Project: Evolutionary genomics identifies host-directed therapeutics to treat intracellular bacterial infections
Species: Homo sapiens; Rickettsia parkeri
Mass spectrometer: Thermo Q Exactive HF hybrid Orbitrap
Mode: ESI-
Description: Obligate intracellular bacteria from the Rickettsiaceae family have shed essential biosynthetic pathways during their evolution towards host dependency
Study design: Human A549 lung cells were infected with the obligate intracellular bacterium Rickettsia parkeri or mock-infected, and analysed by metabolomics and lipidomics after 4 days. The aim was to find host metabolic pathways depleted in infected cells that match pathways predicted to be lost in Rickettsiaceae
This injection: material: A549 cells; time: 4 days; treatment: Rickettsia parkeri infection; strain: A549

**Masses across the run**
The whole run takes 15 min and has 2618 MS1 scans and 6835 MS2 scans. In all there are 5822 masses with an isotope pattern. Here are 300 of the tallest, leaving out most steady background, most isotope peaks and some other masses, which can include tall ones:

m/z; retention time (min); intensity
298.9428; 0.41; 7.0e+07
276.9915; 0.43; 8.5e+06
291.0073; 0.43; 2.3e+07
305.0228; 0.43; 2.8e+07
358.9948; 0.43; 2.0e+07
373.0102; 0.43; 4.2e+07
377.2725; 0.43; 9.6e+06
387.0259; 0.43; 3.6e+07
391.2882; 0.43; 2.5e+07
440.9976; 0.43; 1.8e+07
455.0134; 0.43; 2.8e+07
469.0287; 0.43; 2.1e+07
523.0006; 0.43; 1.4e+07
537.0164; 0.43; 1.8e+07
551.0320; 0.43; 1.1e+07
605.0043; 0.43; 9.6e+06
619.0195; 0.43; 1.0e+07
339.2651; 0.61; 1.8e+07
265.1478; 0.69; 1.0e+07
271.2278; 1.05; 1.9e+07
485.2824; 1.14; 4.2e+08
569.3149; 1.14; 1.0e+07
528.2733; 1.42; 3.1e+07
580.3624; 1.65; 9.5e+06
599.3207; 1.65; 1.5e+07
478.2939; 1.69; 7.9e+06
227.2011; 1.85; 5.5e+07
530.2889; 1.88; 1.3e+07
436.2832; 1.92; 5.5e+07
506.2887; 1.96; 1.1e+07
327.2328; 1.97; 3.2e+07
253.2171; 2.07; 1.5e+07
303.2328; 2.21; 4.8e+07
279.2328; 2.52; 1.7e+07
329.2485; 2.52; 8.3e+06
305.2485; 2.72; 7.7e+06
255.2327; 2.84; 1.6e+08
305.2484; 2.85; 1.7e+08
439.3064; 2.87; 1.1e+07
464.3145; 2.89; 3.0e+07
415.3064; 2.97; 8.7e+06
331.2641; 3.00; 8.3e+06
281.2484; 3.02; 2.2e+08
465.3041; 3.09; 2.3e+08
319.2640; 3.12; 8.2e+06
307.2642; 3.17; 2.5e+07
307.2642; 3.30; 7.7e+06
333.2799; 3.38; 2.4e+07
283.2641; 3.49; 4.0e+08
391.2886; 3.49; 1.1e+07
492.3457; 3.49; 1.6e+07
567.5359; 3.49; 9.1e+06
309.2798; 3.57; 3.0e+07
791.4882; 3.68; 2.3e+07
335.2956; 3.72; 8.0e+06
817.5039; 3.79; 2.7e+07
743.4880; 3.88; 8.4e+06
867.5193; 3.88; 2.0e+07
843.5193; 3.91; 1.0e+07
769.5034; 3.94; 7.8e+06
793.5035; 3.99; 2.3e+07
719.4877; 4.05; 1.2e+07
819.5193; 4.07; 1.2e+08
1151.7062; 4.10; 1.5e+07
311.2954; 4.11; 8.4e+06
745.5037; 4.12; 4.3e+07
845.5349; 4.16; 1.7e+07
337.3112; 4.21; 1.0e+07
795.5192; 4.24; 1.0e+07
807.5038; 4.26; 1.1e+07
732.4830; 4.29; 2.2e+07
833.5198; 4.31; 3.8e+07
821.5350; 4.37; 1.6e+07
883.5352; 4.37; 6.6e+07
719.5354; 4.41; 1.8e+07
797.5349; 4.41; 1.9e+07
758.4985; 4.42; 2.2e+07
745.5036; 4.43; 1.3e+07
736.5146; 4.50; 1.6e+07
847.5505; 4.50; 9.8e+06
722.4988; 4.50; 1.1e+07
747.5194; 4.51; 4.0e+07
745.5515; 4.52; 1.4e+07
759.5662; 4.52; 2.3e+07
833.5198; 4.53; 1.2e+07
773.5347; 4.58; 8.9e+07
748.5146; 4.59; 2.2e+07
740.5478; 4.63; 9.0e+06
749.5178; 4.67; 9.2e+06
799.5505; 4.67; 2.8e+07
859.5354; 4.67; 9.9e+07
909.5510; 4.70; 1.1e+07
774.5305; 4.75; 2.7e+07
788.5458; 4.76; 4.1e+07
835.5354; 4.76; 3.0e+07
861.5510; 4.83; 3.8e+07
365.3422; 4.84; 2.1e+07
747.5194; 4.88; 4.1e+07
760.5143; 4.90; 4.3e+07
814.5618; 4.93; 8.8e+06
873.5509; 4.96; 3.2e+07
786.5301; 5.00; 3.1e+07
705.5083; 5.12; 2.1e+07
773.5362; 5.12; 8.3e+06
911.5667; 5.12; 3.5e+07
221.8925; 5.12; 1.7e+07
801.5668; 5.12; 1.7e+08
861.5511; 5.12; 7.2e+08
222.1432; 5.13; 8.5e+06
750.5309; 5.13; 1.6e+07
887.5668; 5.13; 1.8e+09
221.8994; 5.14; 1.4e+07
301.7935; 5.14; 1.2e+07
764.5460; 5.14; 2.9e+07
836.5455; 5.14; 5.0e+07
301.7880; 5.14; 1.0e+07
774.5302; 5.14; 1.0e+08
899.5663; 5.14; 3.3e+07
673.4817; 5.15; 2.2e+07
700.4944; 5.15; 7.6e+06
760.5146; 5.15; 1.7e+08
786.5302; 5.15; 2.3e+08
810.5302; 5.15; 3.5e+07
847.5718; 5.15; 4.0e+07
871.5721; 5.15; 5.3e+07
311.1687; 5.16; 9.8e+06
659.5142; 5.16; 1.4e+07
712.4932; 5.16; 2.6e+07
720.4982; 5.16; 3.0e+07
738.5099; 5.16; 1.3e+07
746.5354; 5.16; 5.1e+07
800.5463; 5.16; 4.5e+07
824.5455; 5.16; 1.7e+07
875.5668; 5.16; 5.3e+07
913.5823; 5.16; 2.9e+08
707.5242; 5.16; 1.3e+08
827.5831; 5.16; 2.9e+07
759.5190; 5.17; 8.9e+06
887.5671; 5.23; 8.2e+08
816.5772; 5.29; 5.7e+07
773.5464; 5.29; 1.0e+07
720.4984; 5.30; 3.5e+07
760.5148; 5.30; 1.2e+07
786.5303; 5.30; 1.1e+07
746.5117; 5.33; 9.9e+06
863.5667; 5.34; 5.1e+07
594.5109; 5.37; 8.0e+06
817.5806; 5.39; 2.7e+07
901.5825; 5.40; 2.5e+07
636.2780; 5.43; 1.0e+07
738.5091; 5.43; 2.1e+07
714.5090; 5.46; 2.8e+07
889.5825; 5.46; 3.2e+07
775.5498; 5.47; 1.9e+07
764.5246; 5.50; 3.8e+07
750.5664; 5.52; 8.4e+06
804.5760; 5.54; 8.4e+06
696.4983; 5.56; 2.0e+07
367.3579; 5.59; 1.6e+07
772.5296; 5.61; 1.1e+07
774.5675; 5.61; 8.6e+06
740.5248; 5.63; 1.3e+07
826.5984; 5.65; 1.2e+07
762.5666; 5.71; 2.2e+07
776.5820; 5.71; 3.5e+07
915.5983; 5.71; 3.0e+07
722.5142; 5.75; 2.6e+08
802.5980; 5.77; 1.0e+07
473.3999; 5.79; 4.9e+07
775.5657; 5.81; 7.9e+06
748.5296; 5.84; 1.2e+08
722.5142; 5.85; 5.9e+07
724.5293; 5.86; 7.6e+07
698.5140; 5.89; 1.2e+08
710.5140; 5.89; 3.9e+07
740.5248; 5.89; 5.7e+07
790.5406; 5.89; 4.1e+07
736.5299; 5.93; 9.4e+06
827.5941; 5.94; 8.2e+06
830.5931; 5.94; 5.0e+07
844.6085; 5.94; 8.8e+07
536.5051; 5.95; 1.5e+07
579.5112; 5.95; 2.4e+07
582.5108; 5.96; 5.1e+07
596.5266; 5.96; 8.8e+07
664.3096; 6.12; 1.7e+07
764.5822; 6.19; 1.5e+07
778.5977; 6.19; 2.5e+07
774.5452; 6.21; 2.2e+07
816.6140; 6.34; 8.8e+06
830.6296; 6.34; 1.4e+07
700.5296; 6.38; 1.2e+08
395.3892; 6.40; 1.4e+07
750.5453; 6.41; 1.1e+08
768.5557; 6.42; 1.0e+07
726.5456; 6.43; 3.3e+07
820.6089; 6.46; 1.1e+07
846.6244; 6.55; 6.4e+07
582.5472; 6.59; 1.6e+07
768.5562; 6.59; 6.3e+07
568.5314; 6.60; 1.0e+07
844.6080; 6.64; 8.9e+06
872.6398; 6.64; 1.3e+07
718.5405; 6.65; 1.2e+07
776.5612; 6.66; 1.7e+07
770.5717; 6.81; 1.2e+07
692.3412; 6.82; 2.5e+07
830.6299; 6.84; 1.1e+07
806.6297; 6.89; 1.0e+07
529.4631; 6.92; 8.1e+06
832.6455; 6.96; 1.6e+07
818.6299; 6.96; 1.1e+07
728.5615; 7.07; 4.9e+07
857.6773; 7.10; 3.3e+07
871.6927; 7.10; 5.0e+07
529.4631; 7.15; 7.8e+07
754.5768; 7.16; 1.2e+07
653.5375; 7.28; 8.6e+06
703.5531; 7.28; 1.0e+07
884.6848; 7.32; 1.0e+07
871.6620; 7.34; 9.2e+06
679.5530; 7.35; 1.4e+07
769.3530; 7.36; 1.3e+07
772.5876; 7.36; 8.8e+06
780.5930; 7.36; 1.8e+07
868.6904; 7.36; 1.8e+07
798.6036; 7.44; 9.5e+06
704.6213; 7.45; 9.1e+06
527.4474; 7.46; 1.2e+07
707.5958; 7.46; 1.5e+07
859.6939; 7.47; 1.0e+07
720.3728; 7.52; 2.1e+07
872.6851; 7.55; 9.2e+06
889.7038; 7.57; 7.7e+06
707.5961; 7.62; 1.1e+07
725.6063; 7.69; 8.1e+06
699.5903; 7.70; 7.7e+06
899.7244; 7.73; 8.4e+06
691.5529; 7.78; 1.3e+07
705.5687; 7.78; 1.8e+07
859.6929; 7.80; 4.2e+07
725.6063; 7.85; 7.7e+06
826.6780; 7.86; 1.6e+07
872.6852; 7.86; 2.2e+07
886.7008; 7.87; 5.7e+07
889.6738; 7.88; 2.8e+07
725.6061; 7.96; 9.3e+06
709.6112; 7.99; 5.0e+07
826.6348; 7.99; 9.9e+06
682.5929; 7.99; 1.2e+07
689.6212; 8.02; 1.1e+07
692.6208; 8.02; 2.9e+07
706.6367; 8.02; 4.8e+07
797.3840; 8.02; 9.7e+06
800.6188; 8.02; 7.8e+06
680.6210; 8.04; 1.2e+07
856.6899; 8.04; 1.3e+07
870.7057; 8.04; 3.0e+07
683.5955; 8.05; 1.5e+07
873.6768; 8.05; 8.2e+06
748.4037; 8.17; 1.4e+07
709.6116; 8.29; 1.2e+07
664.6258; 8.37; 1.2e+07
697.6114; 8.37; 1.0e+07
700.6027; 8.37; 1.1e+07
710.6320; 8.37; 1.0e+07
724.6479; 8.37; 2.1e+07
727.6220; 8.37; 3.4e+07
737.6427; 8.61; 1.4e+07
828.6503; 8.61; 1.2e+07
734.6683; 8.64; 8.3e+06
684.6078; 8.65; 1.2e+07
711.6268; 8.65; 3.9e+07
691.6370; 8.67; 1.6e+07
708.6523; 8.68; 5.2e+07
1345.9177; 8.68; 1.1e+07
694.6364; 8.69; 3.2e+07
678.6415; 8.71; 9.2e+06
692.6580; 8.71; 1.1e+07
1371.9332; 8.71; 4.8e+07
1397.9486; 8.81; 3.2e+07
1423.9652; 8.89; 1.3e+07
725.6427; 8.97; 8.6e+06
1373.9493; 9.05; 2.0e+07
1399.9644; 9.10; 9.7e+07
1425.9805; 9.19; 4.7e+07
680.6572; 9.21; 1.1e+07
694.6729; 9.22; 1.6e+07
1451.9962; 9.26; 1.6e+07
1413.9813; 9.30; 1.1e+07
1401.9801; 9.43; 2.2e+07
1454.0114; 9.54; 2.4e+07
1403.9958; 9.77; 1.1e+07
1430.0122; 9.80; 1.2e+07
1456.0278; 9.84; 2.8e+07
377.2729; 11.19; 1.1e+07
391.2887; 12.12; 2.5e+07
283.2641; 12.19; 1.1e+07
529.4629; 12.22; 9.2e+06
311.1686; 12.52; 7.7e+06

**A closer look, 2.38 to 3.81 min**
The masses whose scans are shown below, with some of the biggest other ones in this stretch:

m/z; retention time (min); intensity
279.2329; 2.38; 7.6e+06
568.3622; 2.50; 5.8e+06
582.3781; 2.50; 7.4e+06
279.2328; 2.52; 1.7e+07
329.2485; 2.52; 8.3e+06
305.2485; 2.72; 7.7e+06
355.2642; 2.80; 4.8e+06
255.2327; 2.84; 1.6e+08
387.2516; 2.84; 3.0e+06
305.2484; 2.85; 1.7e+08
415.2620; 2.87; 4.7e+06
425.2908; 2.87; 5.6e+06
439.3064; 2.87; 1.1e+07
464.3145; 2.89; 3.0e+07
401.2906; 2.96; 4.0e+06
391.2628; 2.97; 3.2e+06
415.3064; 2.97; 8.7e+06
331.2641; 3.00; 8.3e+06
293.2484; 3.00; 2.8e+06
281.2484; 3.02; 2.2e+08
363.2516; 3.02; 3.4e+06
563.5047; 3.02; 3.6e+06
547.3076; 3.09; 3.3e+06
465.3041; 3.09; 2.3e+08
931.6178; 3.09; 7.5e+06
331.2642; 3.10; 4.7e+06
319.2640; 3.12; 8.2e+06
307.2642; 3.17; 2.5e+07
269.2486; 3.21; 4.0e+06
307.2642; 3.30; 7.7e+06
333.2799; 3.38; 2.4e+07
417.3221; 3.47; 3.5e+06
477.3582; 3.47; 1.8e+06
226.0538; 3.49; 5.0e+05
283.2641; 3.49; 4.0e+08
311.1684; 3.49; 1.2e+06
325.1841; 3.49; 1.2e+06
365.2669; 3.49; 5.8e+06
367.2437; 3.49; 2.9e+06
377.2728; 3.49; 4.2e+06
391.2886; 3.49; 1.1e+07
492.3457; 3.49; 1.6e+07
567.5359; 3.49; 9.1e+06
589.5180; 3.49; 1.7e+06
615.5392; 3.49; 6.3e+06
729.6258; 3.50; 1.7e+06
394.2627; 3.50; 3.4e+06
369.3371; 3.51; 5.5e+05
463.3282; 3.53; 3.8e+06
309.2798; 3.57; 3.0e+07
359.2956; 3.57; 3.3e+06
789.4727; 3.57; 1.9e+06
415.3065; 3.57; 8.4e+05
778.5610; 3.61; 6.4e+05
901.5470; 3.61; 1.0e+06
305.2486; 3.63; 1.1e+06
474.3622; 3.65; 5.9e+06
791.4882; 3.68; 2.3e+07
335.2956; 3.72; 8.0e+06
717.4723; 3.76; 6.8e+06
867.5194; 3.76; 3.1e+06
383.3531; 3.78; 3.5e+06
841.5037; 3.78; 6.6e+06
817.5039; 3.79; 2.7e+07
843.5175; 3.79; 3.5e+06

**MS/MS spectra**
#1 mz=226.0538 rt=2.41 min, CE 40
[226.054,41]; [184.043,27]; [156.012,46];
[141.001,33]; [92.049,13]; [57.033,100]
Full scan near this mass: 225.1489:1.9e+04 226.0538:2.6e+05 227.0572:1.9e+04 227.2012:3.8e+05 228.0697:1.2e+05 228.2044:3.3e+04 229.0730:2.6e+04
Composition C10H12NO3S-; not identified further.

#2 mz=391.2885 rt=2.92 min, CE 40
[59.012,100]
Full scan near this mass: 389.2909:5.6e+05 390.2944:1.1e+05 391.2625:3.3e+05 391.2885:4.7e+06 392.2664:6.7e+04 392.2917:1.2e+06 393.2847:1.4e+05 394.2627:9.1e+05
Tentative composition C21H41O6-. What was isolated is the M+2 isotope of that ion.

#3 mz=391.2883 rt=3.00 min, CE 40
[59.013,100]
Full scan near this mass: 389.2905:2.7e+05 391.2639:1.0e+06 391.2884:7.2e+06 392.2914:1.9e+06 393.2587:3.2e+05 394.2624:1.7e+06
Tentative composition C21H41O6-. What was isolated is the M+2 isotope of that ion.

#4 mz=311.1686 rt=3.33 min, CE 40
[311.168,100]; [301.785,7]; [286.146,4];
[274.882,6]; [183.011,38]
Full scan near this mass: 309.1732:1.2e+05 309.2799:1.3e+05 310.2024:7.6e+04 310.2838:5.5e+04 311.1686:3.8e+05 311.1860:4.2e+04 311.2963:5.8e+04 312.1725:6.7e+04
Composition C17H27O3S-; not identified further. A better scan would help confirm this.

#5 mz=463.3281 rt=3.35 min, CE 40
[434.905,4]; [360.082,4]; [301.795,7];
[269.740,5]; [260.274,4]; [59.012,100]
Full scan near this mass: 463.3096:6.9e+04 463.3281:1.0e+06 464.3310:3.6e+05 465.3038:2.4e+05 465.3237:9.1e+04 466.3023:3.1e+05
Tentative composition C24H47O8-.

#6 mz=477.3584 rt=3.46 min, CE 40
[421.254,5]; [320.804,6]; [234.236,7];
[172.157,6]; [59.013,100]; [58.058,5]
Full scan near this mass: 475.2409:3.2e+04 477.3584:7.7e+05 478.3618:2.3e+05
Tentative composition C29H49O5-. A better scan would help confirm this.

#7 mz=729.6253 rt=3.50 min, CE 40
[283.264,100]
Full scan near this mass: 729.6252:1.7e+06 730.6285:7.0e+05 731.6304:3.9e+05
Formula candidates: C43H85O8-, score 0.58.

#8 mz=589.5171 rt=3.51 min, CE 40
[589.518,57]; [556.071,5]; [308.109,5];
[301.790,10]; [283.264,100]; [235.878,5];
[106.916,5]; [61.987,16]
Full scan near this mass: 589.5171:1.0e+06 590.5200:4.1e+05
Tentative composition C36H70NaO4-. This ion alone may not settle the call.
Peak assignments:
  589.518 C36H70NaO4- precursor
  283.264 C18H35O2-

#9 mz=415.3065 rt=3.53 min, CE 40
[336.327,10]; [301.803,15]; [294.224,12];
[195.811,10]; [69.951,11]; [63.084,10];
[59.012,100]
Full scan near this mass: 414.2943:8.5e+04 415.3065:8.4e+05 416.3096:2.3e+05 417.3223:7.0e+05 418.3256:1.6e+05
Tentative composition C23H43O6-. A better scan would help confirm this.

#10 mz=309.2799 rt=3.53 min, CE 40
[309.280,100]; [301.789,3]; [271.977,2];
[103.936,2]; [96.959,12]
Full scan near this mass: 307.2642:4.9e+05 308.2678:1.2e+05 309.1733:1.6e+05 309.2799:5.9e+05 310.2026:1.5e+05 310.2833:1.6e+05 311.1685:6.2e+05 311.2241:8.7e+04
Tentative composition C20H37O2-. A better scan would help confirm this.

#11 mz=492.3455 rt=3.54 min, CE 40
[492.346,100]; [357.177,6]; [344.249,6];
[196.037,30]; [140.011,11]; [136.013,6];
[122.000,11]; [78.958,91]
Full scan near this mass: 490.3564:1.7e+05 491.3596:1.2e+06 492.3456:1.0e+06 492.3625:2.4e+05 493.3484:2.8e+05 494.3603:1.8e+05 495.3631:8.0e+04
Composition C25H51NO6P-; not identified further.

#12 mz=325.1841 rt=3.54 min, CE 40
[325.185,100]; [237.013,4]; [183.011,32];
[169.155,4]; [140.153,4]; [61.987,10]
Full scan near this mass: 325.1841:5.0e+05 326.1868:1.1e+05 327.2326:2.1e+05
Composition C18H29O3S-; not identified further. A better scan would help confirm this.
Peak assignments:
  325.185 C18H29O3S- precursor
  183.011 C8H7O3S-

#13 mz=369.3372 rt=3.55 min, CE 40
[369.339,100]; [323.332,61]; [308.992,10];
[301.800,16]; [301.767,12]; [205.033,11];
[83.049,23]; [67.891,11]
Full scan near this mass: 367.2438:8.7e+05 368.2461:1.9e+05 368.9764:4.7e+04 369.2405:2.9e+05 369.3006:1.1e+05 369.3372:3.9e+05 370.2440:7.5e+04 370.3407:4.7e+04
Composition C23H45O3-; not identified further. Likely class: Fatty Acyls. A better scan would help confirm this. The spectrum may be mixed.
Peak assignments:
  369.339 C23H45O3- precursor
  323.332 C22H43O- (CH2O2 lost)
  83.049 C5H7O-

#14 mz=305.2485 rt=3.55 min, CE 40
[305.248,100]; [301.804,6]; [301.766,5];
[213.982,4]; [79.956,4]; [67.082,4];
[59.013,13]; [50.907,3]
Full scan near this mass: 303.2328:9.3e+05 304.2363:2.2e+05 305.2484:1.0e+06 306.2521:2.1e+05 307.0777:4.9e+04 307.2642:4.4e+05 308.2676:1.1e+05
Tentative composition C20H33O2-. A better scan would help confirm this.

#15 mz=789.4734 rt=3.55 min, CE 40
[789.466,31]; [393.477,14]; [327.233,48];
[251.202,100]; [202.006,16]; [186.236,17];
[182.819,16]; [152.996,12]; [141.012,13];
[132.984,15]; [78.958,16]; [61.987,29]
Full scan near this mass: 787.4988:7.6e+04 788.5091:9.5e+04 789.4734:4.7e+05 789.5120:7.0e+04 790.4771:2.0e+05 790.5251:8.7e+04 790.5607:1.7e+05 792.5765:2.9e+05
Level 3: PG 16:2_22:6 | C44H71O10P | [M-H]-.
Peak assignments:
  789.466 C44H70O10P- precursor
  327.233 C22H31O2-
  251.202 C16H27O2-
  152.996 C3H6O5P-

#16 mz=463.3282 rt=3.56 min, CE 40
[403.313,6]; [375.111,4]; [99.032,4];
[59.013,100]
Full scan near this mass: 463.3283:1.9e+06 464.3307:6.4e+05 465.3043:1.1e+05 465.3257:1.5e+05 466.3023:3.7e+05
Tentative composition C24H47O8-.

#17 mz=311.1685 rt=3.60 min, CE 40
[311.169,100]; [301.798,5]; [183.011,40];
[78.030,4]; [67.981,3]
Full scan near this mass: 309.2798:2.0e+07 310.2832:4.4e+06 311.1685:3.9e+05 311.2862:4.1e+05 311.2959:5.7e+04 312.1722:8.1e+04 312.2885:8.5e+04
Likely formula C17H28O3S ([M-H]-, ion C17H27O3S-). A better scan would help confirm this. The spectrum may be mixed.
Possible structures for C17H28O3S [M-H]- (probability):
  4-undecan-6-ylbenzenesulfonic acid, CCCCCC(CCCCC)c1ccc(S(=O)(=O)O)cc1: 0.06
  4-undecan-3-ylbenzenesulfonic acid, CCCCCCCCC(CC)c1ccc(S(=O)(=O)O)cc1: 0.03
  C11-LAS, CCCCCCC(CCCC)c1ccc(S(=O)(=O)O)cc1: 0.03
  none of these: 0.88
Peak assignments:
  311.169 C17H27O3S- precursor
  183.011 C8H7O3S-

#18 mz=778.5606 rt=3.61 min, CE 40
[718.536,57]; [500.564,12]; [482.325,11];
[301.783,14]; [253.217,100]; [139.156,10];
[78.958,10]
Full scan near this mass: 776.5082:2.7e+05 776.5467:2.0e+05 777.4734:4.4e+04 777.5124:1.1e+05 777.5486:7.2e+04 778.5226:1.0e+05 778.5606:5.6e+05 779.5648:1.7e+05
Composition C41H81NO10P-; not identified further. Likely class: Glycerophospholipids.
Peak assignments:
  482.325 C23H49NO7P-
  253.217 C16H29O2-

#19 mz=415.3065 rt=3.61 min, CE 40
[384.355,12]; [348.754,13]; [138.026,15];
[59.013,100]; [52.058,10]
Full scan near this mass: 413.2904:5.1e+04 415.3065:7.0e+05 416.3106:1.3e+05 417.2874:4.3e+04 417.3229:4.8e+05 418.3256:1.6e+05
Tentative composition C23H43O6-. A better scan would help confirm this.

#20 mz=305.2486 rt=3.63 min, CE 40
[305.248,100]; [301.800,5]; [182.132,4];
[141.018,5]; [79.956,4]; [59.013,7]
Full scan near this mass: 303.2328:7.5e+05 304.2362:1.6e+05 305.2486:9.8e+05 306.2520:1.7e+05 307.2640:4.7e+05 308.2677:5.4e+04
Tentative composition C20H33O2-. A better scan would help confirm this.

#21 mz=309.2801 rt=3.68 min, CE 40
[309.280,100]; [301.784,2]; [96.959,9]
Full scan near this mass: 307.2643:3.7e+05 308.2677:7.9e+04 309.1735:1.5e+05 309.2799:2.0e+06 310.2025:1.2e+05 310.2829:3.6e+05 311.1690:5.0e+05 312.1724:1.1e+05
Tentative composition C20H37O2-. A better scan would help confirm this.

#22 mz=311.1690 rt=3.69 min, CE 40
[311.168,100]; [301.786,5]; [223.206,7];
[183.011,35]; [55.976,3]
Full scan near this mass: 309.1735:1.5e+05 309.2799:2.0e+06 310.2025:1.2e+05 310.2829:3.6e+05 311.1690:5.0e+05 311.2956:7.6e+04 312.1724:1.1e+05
[M-H]- of C17H28O3S; a weak lead is C11-LAS, CCCCCCC(CCCC)c1ccc(S(=O)(=O)O)cc1 or something close to it.
Possible structures for C17H28O3S [M-H]- (probability):
  C11-LAS, CCCCCCC(CCCC)c1ccc(S(=O)(=O)O)cc1: 0.23
  4-undecan-3-ylbenzenesulfonic acid, CCCCCCCCC(CC)c1ccc(S(=O)(=O)O)cc1: 0.06
  4-undecylbenzenesulfonic acid, CCCCCCCCCCCc1ccc(S(=O)(=O)O)cc1: 0.05
  none of these: 0.66
Peak assignments:
  311.168 C17H27O3S- precursor
  223.206 C15H27O- (C2O2S lost)
  183.011 C8H7O3S-

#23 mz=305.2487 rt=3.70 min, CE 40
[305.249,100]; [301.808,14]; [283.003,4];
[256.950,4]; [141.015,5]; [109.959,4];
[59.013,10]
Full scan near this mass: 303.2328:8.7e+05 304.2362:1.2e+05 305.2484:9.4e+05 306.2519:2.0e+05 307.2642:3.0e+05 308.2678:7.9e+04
Tentative composition C20H33O2-. A better scan would help confirm this.

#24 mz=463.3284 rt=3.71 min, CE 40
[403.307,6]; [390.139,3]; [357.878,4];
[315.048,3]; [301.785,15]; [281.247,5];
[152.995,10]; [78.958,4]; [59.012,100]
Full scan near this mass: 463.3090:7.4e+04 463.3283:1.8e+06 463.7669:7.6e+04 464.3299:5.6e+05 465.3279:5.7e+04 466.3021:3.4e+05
Tentative composition C24H47O8-. A better scan would help confirm this.

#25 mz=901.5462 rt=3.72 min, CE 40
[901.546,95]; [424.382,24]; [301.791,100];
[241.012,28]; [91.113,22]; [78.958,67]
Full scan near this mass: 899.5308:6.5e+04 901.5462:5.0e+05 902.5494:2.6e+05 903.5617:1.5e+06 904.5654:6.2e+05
Tentative composition C47H82O14P-.

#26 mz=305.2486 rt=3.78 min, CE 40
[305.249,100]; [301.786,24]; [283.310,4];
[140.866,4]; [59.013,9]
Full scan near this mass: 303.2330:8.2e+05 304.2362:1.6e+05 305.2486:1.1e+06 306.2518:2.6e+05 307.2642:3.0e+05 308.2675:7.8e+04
Tentative composition C20H33O2-. A better scan would help confirm this.

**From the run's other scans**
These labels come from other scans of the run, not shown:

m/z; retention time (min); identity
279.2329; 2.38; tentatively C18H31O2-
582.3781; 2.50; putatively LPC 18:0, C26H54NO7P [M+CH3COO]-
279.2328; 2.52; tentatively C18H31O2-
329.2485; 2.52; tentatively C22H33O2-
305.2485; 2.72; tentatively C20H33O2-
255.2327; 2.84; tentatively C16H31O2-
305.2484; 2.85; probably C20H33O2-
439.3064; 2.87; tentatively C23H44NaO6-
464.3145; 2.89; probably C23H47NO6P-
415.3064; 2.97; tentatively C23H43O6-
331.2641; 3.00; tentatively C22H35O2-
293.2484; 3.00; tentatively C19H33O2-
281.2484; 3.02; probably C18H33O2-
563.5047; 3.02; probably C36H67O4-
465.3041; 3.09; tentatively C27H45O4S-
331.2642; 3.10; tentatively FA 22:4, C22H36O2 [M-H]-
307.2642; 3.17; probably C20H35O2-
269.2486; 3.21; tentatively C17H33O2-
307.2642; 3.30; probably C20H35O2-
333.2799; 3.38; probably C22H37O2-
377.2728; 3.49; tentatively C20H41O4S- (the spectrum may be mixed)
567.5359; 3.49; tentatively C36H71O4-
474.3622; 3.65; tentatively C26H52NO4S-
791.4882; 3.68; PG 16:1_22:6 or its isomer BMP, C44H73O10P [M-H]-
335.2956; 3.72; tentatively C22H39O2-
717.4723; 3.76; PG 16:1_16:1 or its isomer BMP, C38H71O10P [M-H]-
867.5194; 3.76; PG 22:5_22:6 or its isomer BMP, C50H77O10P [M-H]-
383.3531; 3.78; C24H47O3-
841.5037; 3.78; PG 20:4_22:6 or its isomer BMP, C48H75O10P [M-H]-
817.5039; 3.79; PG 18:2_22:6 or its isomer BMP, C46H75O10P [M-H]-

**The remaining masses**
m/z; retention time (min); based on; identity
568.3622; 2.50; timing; probably [M+HCOO]- of the molecule that gives 582.3781 (putatively LPC 18:0)
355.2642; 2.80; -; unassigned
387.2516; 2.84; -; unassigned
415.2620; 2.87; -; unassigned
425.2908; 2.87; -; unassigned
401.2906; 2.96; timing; probably [M+HCOO]- of the molecule that gives 415.3064 (tentatively C21H40O4)
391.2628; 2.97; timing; probably [M+Cl]- of the molecule that gives 415.3064 (tentatively C21H40O4)
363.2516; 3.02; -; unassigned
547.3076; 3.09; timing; probably [M-H+CH3COONa]- of the molecule that gives 465.3041 (tentatively C27H46O4S)
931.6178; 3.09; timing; probably [2M-H]- of the molecule that gives 465.3041 (tentatively C27H46O4S)
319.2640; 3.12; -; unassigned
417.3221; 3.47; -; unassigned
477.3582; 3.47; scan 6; tentatively C29H49O5-
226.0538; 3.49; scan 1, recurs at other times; probably C10H12NO3S- (perhaps background, or a peak's tail)
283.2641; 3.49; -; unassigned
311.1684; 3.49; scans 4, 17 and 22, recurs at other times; tentatively C11-LAS or an isomer, C17H28O3S [M-H]-, usually a lab contaminant (perhaps background, or a peak's tail)
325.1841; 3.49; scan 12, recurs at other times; probably C18H29O3S- (perhaps background, or a peak's tail)
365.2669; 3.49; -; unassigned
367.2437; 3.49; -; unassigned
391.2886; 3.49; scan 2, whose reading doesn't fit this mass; unassigned
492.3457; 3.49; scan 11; probably C25H51NO6P-
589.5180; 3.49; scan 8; tentatively C36H70NaO4-
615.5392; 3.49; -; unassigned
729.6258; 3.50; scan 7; unassigned
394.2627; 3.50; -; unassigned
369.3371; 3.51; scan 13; probably C23H45O3- (the spectrum may be mixed)
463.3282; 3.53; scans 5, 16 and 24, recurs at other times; tentatively C24H47O8- (perhaps background, or a peak's tail)
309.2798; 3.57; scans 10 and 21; tentatively C20H37O2-
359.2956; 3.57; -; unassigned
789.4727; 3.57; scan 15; PG 16:2_22:6 or its isomer BMP, C44H71O10P [M-H]-
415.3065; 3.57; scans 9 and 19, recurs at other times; tentatively C23H43O6- (perhaps background, or a peak's tail)
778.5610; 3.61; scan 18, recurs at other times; C41H81NO10P- (perhaps background, or a peak's tail)
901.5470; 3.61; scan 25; tentatively C47H82O14P-
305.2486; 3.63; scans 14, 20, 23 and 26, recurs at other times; tentatively C20H33O2- (perhaps background, or a peak's tail)
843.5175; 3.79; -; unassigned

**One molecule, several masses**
- At 2.50 min, 2 masses probably come from one molecule, putatively LPC 18:0 (C26H54NO7P): 582.3781 [M+CH3COO]- and 568.3622 [M+HCOO]-.
- At 2.97 min, 3 masses probably come from one molecule, C21H40O4: 415.3064 [M+CH3COO]-, 401.2906 [M+HCOO]- and 391.2628 [M+Cl]-.
- At 3.09 min, 3 masses probably come from one molecule, C27H46O4S: 465.3041 [M-H]-, 547.3076 [M-H+CH3COONa]- and 931.6178 [2M-H]-.